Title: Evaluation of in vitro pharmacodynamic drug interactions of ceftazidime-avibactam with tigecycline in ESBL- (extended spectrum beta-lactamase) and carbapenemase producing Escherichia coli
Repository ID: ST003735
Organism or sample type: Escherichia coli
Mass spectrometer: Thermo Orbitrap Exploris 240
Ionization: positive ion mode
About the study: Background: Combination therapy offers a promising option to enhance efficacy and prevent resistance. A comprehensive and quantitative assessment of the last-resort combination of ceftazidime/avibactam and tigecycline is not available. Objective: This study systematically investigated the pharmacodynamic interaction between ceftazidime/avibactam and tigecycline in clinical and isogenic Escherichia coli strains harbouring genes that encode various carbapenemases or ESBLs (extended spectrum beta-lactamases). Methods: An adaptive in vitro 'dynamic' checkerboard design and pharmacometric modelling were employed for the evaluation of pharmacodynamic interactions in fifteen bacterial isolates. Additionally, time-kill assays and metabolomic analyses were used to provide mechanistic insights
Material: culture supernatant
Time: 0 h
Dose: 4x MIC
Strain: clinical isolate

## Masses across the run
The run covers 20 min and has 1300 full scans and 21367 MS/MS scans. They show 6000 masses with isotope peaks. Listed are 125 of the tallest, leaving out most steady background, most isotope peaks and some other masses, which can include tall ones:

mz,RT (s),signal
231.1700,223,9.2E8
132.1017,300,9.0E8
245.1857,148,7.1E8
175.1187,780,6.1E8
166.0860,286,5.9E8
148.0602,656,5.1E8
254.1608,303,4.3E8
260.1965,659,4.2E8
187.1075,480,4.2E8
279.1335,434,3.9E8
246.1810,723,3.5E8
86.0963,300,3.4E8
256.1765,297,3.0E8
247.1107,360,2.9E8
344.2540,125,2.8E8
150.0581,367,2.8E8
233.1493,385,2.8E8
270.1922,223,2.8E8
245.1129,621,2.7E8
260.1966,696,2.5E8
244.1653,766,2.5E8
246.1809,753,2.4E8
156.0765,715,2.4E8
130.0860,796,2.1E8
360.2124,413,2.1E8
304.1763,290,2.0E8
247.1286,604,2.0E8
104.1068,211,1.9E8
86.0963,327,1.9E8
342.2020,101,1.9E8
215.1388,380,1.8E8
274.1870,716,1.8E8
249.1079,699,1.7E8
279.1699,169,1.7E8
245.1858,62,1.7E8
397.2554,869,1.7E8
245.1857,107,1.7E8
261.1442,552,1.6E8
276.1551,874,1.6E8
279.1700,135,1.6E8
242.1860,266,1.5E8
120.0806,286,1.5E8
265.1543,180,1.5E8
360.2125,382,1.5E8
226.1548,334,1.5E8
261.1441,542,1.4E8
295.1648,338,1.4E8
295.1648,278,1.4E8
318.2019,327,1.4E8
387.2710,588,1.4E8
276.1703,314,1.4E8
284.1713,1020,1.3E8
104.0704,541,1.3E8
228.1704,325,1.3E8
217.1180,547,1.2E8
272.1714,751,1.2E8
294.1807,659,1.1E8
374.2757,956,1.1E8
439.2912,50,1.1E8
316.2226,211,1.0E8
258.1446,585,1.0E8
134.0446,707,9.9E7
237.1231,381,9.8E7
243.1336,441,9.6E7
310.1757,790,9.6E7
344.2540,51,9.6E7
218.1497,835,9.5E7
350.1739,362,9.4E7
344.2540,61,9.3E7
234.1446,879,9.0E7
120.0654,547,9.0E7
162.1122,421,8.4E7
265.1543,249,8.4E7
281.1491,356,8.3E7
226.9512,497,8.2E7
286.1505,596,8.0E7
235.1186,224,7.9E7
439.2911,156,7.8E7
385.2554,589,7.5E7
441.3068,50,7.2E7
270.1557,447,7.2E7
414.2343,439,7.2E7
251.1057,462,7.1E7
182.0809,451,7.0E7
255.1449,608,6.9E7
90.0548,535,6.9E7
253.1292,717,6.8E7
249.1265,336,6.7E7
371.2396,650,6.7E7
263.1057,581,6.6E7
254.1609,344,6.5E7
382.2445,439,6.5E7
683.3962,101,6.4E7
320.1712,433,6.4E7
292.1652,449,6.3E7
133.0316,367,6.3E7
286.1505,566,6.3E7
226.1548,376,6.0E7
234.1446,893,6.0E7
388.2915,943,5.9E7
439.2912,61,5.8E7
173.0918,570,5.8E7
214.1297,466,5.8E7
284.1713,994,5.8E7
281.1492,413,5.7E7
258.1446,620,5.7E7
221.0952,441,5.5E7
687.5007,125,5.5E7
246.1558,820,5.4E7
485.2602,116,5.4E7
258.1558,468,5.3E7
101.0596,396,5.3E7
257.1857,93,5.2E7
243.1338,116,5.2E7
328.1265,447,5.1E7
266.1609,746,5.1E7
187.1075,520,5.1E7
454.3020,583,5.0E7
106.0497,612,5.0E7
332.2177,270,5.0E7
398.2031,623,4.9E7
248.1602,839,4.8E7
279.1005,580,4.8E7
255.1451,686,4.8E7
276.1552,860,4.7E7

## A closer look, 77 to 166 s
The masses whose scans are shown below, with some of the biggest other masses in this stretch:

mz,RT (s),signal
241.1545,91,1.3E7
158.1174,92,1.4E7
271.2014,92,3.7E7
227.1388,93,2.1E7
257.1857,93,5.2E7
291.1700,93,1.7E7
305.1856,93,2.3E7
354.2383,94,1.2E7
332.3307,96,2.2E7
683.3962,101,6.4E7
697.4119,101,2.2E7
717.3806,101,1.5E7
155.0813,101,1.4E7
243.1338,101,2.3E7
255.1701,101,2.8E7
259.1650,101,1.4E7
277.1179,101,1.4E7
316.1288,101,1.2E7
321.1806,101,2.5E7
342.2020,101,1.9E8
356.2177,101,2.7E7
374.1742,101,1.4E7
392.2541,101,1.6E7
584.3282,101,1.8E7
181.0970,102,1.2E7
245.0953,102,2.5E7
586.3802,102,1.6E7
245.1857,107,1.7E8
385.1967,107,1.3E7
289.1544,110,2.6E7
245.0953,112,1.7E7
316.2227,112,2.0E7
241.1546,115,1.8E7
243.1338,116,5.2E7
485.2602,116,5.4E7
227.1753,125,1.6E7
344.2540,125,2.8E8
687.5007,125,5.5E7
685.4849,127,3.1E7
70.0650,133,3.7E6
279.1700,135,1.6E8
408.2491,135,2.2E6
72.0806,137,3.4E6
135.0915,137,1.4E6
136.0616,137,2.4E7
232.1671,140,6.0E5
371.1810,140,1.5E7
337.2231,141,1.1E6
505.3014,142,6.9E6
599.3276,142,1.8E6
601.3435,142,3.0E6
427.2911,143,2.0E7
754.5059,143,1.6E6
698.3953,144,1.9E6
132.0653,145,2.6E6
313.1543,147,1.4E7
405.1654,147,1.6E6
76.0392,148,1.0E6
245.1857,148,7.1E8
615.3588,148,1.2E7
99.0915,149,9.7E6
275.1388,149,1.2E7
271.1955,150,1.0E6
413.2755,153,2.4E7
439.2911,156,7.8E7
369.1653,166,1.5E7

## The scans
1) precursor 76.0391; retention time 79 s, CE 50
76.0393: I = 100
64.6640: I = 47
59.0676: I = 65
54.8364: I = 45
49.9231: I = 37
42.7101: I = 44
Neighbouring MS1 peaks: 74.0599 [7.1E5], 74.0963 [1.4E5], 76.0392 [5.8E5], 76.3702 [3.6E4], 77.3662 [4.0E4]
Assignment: Ion formula probably C2H6NO2+. This scan alone may not settle the call. Much of the strong signal is not assigned to this ion.

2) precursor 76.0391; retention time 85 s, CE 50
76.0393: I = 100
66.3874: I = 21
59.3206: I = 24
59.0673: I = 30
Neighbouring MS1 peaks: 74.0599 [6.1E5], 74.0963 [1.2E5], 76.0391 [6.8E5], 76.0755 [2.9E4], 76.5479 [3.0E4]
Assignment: Ion formula probably C2H6NO2+. This scan alone may not settle the call.

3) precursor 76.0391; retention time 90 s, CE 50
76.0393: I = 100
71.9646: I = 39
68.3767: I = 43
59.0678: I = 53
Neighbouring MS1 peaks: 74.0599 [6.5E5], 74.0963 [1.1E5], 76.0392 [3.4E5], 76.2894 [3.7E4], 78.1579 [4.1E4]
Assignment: Ion formula probably C2H6NO2+. This scan alone may not settle the call.

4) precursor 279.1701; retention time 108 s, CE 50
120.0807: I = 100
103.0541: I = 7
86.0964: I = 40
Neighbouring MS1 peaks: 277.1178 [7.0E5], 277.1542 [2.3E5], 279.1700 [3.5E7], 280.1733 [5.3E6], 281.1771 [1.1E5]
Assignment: [M+H]+ of C15H22N2O3; a weak lead is H-Phe-Leu-OH, CC(C)CC(NC(=O)C(N)Cc1ccccc1)C(=O)O or something close to it. Confidence 0.55. Likely class: Carboxylic acids and derivatives.
Assigned peaks: 120.0807 C8H10N+ (loss of C7H13NO3); 103.0541 C8H7+ (loss of C7H16N2O3); 86.0964 C5H12N+ (loss of C10H11NO3)

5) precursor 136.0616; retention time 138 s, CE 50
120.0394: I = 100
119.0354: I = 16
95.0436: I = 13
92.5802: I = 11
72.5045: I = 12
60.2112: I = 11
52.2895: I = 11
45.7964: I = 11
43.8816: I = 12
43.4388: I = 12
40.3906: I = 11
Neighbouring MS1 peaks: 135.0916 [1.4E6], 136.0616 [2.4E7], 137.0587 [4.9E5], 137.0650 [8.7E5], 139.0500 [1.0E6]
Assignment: Ion formula C5H6N5+; adduct and structure open. Much of the strong signal is not assigned to this ion.

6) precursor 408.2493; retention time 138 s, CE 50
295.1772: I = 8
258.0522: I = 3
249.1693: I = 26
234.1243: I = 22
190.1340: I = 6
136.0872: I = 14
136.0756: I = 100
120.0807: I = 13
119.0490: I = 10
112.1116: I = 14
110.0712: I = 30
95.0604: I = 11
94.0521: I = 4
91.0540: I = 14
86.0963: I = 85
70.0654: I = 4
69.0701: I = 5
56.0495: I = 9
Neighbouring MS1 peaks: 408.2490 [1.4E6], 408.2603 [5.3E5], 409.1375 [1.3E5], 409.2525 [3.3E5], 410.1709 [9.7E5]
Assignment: Likely formula C21H33N3O5 ([M+H]+, ion C21H34N3O5+). Confidence 0.96.
Structure candidates for C21H33N3O5 [M+H]+, most likely first: Tyr-Leu-Leu, CC(C)CC(NC(=O)C(CC(C)C)NC(=O)C(N)Cc1ccc(O)cc1)C(=O)O 19%; Neurotensin 11-13, CCC(C)C(NC(=O)C(N)Cc1ccc(O)cc1)C(=O)NC(CC(C)C)C(=O)O 12%; Tyr-Leu-Ile, CCC(C)C(NC(=O)C(CC(C)C)NC(=O)C(N)Cc1ccc(O)cc1)C(=O)O 5%; none of these 64%
Assigned peaks: 249.1693 C12H25O5+ (loss of C9H9N3); 234.1243 C12H16N3O2+ (loss of C9H18O3); 190.1340 C11H16N3+; 136.0872 C7H10N3+; 136.0756 C8H10NO+; 120.0807 C8H10N+; 119.0490 C8H7O+; 112.1116 C7H14N+; 110.0712 C5H8N3+; 95.0604 C5H7N2+; 91.0540 C7H7+; 86.0963 C5H12N+; 69.0701 C5H9+; 56.0495 C3H6N+

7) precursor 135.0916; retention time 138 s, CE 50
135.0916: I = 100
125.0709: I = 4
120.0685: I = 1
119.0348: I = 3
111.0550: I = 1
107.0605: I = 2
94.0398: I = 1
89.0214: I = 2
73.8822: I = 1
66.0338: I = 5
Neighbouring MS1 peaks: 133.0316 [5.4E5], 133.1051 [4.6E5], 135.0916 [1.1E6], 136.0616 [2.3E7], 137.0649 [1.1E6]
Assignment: Ion formula probably C8H11N2+.

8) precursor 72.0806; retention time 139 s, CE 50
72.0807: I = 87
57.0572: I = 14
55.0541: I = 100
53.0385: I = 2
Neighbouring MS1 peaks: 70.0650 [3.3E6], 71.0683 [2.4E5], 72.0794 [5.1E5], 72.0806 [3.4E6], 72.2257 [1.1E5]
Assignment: Ion formula C4H10N+; adduct and structure open. Possibly formed in the source. Confidence 1.00.
Assigned peaks: 72.0807 C4H10N+ precursor; 55.0541 C4H7+ (loss of NH3)

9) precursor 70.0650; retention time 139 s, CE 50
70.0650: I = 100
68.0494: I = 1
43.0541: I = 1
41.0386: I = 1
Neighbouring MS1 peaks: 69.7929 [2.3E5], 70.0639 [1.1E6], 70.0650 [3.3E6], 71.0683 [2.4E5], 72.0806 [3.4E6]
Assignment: Ion formula C4H8N+; adduct and structure open. Confidence 0.99.
Assigned peaks: 70.0650 C4H8N+ precursor; 43.0541 C3H7+ (loss of HCN); 41.0386 C3H5+ (loss of CH3N)

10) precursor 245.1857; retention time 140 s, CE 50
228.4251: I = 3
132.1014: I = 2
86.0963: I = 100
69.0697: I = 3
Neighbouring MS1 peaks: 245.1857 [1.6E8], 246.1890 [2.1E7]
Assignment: Likely formula C12H24N2O3 ([M+H]+, ion C12H25N2O3+). Confidence 1.00. Likely class: Carboxylic acids and derivatives.
Structure candidates for C12H24N2O3 [M+H]+, most likely first: Isoleucylisoleucine, CCC(C)C(N)C(=O)NC(C(=O)O)C(C)CC 6%; Leucylleucine, CC(C)CC(N)C(=O)NC(CC(C)C)C(=O)O 5%; H-Leu-Ile-OH, CCC(C)C(NC(=O)C(N)CC(C)C)C(=O)O 5%; H-Ile-Leu-OH, CCC(C)C(N)C(=O)NC(CC(C)C)C(=O)O 4%; none of these 80%
Assigned peaks: 86.0963 C5H12N+ (loss of C7H13NO3)

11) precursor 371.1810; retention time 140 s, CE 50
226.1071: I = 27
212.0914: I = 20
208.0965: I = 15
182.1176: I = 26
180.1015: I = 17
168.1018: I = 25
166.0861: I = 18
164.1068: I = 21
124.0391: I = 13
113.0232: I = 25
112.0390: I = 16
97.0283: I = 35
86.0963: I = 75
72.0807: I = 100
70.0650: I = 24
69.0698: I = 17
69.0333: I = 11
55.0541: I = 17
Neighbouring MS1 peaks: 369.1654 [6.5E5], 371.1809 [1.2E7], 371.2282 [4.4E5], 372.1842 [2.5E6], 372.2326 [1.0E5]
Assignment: Likely formula C17H26N2O7 ([M+H]+, ion C17H27N2O7+). Confidence 0.75.
Assigned peaks: 226.1071 C11H16NO4+ (loss of C6H11NO3); 212.0914 C10H14NO4+ (loss of C7H13NO3); 208.0965 C11H14NO3+ (loss of C6H13NO4); 182.1176 C10H16NO2+ (loss of C7H11NO5); 180.1015 C10H14NO2+ (loss of C7H13NO5); 168.1018 C9H14NO2+; 166.0861 C9H12NO2+; 164.1068 C10H14NO+; 124.0391 C6H6NO2+; 113.0232 C5H5O3+; 112.0390 C5H6NO2+; 97.0283 C5H5O2+; 86.0963 C5H12N+; 72.0807 C4H10N+; 70.0650 C4H8N+; 69.0698 C5H9+; 69.0333 C4H5O+; 55.0541 C4H7+

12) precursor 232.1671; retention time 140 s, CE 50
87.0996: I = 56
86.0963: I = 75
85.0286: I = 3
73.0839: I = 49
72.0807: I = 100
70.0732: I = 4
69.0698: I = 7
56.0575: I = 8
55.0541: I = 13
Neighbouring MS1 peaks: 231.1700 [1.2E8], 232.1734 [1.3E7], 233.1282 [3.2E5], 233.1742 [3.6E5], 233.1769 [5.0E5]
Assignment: Fragments with one fitting formula: 86.0963 C5H12N+, 72.0807 C4H10N+, 69.0698 C5H9+, 55.0541 C4H7+. Commonly read as 86.0963 (leucine or isoleucine immonium), though other structures fit. No formula scored well. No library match. The spectrum may be mixed.

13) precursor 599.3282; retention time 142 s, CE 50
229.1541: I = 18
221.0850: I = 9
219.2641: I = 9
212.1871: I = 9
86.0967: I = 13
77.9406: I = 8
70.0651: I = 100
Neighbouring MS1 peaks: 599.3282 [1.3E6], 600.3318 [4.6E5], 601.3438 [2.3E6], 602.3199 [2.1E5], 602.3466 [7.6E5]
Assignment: Fragments with one fitting formula: 86.0967 C5H12N+, 70.0651 C4H8N+. Commonly read as 70.0651 (proline immonium), though other structures fit. No formula scored well. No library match.

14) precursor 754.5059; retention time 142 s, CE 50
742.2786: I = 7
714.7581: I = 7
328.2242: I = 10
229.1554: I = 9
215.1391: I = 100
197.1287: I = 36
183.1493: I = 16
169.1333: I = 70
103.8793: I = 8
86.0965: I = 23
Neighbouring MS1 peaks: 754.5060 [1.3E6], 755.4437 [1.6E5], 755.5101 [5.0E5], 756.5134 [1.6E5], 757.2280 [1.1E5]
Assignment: Ion formula probably C37H68N7O9+. Confidence 0.57.
Assigned peaks: 328.2242 C17H26N7+; 229.1554 C11H21N2O3+; 215.1391 C10H19N2O3+; 197.1287 C10H17N2O2+; 183.1493 C10H19N2O+; 169.1333 C9H17N2O+; 86.0965 C5H12N+

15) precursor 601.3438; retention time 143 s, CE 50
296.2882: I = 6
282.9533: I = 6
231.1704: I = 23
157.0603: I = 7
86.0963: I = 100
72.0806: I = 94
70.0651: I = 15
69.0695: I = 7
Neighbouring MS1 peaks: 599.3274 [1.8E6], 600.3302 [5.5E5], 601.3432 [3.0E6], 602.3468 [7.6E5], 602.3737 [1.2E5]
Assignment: Ranked ion formulas (unconfirmed): C28H49N4O10+ 0.77. Top candidate: [M+H]+ of C28H48N4O10. Assuming C28H49N4O10+: fragment formulas: 231.1704 C11H23N2O3+, 157.0603 C6H9N2O3+, 86.0963 C5H12N+, 72.0806 C4H10N+, 70.0651 C4H8N+, 69.0695 C5H9+. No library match.

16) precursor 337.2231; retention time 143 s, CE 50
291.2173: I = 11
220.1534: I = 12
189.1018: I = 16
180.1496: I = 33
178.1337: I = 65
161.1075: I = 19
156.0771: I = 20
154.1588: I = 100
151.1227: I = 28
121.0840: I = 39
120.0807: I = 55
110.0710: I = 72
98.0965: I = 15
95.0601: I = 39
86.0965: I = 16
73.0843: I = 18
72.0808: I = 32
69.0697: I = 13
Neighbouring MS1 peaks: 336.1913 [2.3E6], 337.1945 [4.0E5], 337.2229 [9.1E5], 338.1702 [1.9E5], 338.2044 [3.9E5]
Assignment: Ion formula probably C17H29N4O3+. Confidence 0.63.
Assigned peaks: 291.2173 C16H27N4O+ (loss of CH2O2); 189.1018 C11H13N2O+ (loss of C6H16N2O2); 180.1496 C10H18N3+ (loss of C7H11NO3); 178.1337 C10H16N3+ (loss of C7H13NO3); 161.1075 C10H13N2+ (loss of C7H16N2O3); 156.0771 C6H10N3O2+ (loss of C11H19NO); 154.1588 C10H20N+ (loss of C7H9N3O3); 151.1227 C9H15N2+ (loss of C8H14N2O3); 120.0807 C8H10N+; 110.0710 C5H8N3+; 98.0965 C6H12N+; 95.0601 C5H7N2+; 86.0965 C5H12N+; 72.0808 C4H10N+; 69.0697 C5H9+

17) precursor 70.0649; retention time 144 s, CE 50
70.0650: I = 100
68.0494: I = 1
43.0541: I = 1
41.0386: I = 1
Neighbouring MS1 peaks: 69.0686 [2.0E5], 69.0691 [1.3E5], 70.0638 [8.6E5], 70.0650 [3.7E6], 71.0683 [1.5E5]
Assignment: Ion formula C4H8N+; adduct and structure open. Confidence 0.99.
Assigned peaks: 70.0650 C4H8N+ precursor; 43.0541 C3H7+ (loss of HCN); 41.0386 C3H5+ (loss of CH3N)

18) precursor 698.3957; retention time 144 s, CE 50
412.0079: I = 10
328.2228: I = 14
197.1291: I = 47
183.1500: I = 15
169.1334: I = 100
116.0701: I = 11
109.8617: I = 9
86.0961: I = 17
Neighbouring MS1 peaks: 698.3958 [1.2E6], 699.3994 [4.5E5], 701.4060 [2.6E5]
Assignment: Fragments with one fitting formula: 169.1334 C9H17N2O+, 116.0701 C5H10NO2+, 86.0961 C5H12N+. Commonly read as 86.0961 (leucine or isoleucine immonium), though other structures fit. No formula scored well. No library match.

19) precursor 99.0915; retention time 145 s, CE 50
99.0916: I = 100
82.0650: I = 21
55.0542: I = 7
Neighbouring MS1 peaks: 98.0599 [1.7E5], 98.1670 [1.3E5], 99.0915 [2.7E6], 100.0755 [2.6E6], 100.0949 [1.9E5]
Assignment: Ion formula C5H11N2+; adduct and structure open. Confidence 1.00. Likely class: Organonitrogen compounds.
Structure candidates for C5H10N2 [M+H]+, most likely first: 5-aminopentanenitrile, N#CCCCCN 44%; none of these 56%
Assigned peaks: 99.0916 C5H11N2+ precursor; 82.0650 C5H8N+ (loss of NH3); 55.0542 C4H7+ (loss of CH4N2)

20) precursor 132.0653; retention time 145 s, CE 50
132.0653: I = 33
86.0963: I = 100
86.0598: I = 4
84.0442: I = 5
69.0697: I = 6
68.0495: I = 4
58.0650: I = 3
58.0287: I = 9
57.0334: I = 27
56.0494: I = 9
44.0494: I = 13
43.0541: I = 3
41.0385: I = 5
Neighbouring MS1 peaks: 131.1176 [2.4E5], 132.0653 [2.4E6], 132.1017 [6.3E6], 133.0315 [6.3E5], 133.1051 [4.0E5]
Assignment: Ion formula C5H10NO3+; adduct and structure open. Much of the strong signal is not assigned to this ion. The spectrum may be mixed.

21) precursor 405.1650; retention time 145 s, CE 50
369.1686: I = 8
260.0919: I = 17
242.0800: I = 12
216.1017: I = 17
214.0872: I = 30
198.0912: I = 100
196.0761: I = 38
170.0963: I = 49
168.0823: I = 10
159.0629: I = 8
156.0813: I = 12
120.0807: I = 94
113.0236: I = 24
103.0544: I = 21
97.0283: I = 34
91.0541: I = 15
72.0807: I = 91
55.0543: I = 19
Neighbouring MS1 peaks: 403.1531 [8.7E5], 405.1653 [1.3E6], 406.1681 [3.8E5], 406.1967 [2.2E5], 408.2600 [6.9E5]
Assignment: Likely formula C20H24N2O7 ([M+H]+, ion C20H25N2O7+). Confidence 0.75. Likely class: Carboxylic acids and derivatives.
Assigned peaks: 260.0919 C14H14NO4+ (loss of C6H11NO3); 242.0800 C14H12NO3+ (loss of C6H13NO4); 216.1017 C13H14NO2+ (loss of C7H11NO5); 198.0912 C13H12NO+; 196.0761 C13H10NO+; 170.0963 C12H12N+; 156.0813 C11H10N+; 120.0807 C8H10N+; 113.0236 C5H5O3+; 103.0544 C8H7+; 97.0283 C5H5O2+; 91.0541 C7H7+; 72.0807 C4H10N+; 55.0543 C4H7+

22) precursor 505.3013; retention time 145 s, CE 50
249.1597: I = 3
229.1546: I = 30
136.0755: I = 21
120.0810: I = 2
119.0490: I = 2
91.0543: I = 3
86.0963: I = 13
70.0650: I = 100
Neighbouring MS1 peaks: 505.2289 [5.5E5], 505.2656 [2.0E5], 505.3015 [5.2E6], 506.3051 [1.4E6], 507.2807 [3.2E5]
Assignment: [M+H]+ of C26H40N4O6; a weak lead is CCC(C)C(NC(=O)C1CCCN1C(=O)C(NC(=O)C(N)Cc1ccc(O)cc1)C(C)CC)C(=O)O or something close to it. Confidence 0.53.
Assigned peaks: 229.1546 C11H21N2O3+; 136.0755 C8H10NO+; 86.0963 C5H12N+; 70.0650 C4H8N+

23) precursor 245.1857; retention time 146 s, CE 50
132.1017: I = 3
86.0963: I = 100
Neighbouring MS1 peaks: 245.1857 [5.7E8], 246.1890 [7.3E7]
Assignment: Likely formula C12H24N2O3 ([M+H]+, ion C12H25N2O3+). Confidence 1.00. Likely class: Carboxylic acids and derivatives.
Structure candidates for C12H24N2O3 [M+H]+, most likely first: Isoleucylisoleucine, CCC(C)C(N)C(=O)NC(C(=O)O)C(C)CC 6%; Leucylleucine, CC(C)CC(N)C(=O)NC(CC(C)C)C(=O)O 5%; H-Leu-Ile-OH, CCC(C)C(NC(=O)C(N)CC(C)C)C(=O)O 5%; H-Ile-Leu-OH, CCC(C)C(N)C(=O)NC(CC(C)C)C(=O)O 4%; none of these 80%
Assigned peaks: 86.0963 C5H12N+ (loss of C7H13NO3)

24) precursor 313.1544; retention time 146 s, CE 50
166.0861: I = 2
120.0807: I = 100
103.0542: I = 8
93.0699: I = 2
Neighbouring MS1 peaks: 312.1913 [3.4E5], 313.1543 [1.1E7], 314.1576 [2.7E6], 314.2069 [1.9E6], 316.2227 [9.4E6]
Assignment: Likely Phe-Phe, NC(Cc1ccccc1)C(=O)NC(Cc1ccccc1)C(=O)O or a close isomer (C18H20N2O3, [M+H]+). Confidence 0.82. Likely class: Carboxylic acids and derivatives.
Assigned peaks: 120.0807 C8H10N+ (loss of C10H11NO3); 103.0542 C8H7+

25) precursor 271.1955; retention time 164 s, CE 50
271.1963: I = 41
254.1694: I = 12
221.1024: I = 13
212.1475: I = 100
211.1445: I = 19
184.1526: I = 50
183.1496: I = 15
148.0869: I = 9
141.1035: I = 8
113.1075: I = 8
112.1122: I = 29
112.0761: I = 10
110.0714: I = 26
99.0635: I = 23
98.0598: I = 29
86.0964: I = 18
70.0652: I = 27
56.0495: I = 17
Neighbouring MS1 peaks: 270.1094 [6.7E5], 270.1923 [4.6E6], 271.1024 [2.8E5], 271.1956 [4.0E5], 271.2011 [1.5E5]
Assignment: Ion formula C12H24N5O2+; adduct and structure open. What was isolated is the M+1 isotope of that ion. The spectrum may be mixed.

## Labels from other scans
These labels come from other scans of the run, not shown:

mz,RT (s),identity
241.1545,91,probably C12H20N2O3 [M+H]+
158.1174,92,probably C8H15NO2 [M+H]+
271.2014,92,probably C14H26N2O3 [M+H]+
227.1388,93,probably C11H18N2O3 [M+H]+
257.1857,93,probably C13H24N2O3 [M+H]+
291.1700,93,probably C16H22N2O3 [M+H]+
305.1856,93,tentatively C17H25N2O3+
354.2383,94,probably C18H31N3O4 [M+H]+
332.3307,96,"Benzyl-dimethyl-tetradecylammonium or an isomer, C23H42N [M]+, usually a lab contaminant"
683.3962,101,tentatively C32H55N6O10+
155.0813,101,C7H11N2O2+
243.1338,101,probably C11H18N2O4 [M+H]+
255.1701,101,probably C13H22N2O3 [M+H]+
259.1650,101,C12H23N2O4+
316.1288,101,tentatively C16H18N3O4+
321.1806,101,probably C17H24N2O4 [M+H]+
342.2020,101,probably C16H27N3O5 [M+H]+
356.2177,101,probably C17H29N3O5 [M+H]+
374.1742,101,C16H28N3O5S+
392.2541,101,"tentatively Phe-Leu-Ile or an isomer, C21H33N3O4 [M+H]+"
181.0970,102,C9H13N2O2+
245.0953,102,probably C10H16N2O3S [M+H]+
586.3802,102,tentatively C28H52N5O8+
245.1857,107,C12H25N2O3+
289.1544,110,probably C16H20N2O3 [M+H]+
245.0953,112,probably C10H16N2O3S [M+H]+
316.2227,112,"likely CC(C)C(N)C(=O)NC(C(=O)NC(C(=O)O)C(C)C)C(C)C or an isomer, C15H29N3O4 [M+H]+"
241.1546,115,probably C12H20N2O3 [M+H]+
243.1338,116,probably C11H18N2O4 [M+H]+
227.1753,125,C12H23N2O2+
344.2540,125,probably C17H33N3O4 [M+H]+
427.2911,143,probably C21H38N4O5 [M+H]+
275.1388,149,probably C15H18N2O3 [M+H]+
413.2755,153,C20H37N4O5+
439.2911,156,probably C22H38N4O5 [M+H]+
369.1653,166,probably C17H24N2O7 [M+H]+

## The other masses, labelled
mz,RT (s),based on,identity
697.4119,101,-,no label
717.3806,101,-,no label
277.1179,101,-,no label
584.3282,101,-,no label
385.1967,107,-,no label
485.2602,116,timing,probably [2M+H]+ of the molecule that gives 243.1338 (C11H18N2O4)
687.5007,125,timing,probably [2M+H]+ of the molecule that gives 344.2540 (C17H33N3O4)
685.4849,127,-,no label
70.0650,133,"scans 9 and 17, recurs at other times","C4H8N+ (perhaps background, or a peak's tail)"
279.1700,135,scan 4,"tentatively H-Phe-Leu-OH or an isomer, C15H22N2O3 [M+H]+"
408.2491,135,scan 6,probably C21H33N3O5 [M+H]+
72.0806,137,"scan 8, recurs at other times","C4H10N+ (perhaps background, or a peak's tail)"
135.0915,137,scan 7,tentatively C8H11N2+
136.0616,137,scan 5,probably C5H6N5+ (the spectrum may be mixed)
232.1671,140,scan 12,no label
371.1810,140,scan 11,probably C17H26N2O7 [M+H]+
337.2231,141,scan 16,tentatively C17H29N4O3+
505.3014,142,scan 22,"tentatively CCC(C)C(NC(=O)C1CCCN1C(=O)C(NC(=O)C(N)Cc1ccc(O)cc1)C(C)CC)C(=O)O or an isomer, C26H40N4O6 [M+H]+"
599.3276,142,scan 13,no label
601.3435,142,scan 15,no label
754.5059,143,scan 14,tentatively C37H68N7O9+
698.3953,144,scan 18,no label
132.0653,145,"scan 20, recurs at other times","probably C5H10NO3+ (the spectrum may be mixed) (perhaps background, or a peak's tail)"
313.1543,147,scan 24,"likely Phe-Phe or an isomer, C18H20N2O3 [M+H]+"
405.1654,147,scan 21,probably C20H24N2O7 [M+H]+
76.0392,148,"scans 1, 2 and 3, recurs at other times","tentatively C2H6NO2+ (the spectrum may be mixed) (perhaps background, or a peak's tail)"
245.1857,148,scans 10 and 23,probably C12H24N2O3 [M+H]+
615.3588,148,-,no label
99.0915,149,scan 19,C5H11N2+
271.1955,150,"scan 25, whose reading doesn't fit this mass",no label

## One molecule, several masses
- At 116 s, 2 masses probably come from one molecule, C11H18N2O4: 243.1338 [M+H]+ and 485.2602 [2M+H]+.
- At 125 s, 2 masses probably come from one molecule, C17H33N3O4: 344.2540 [M+H]+ and 687.5007 [2M+H]+.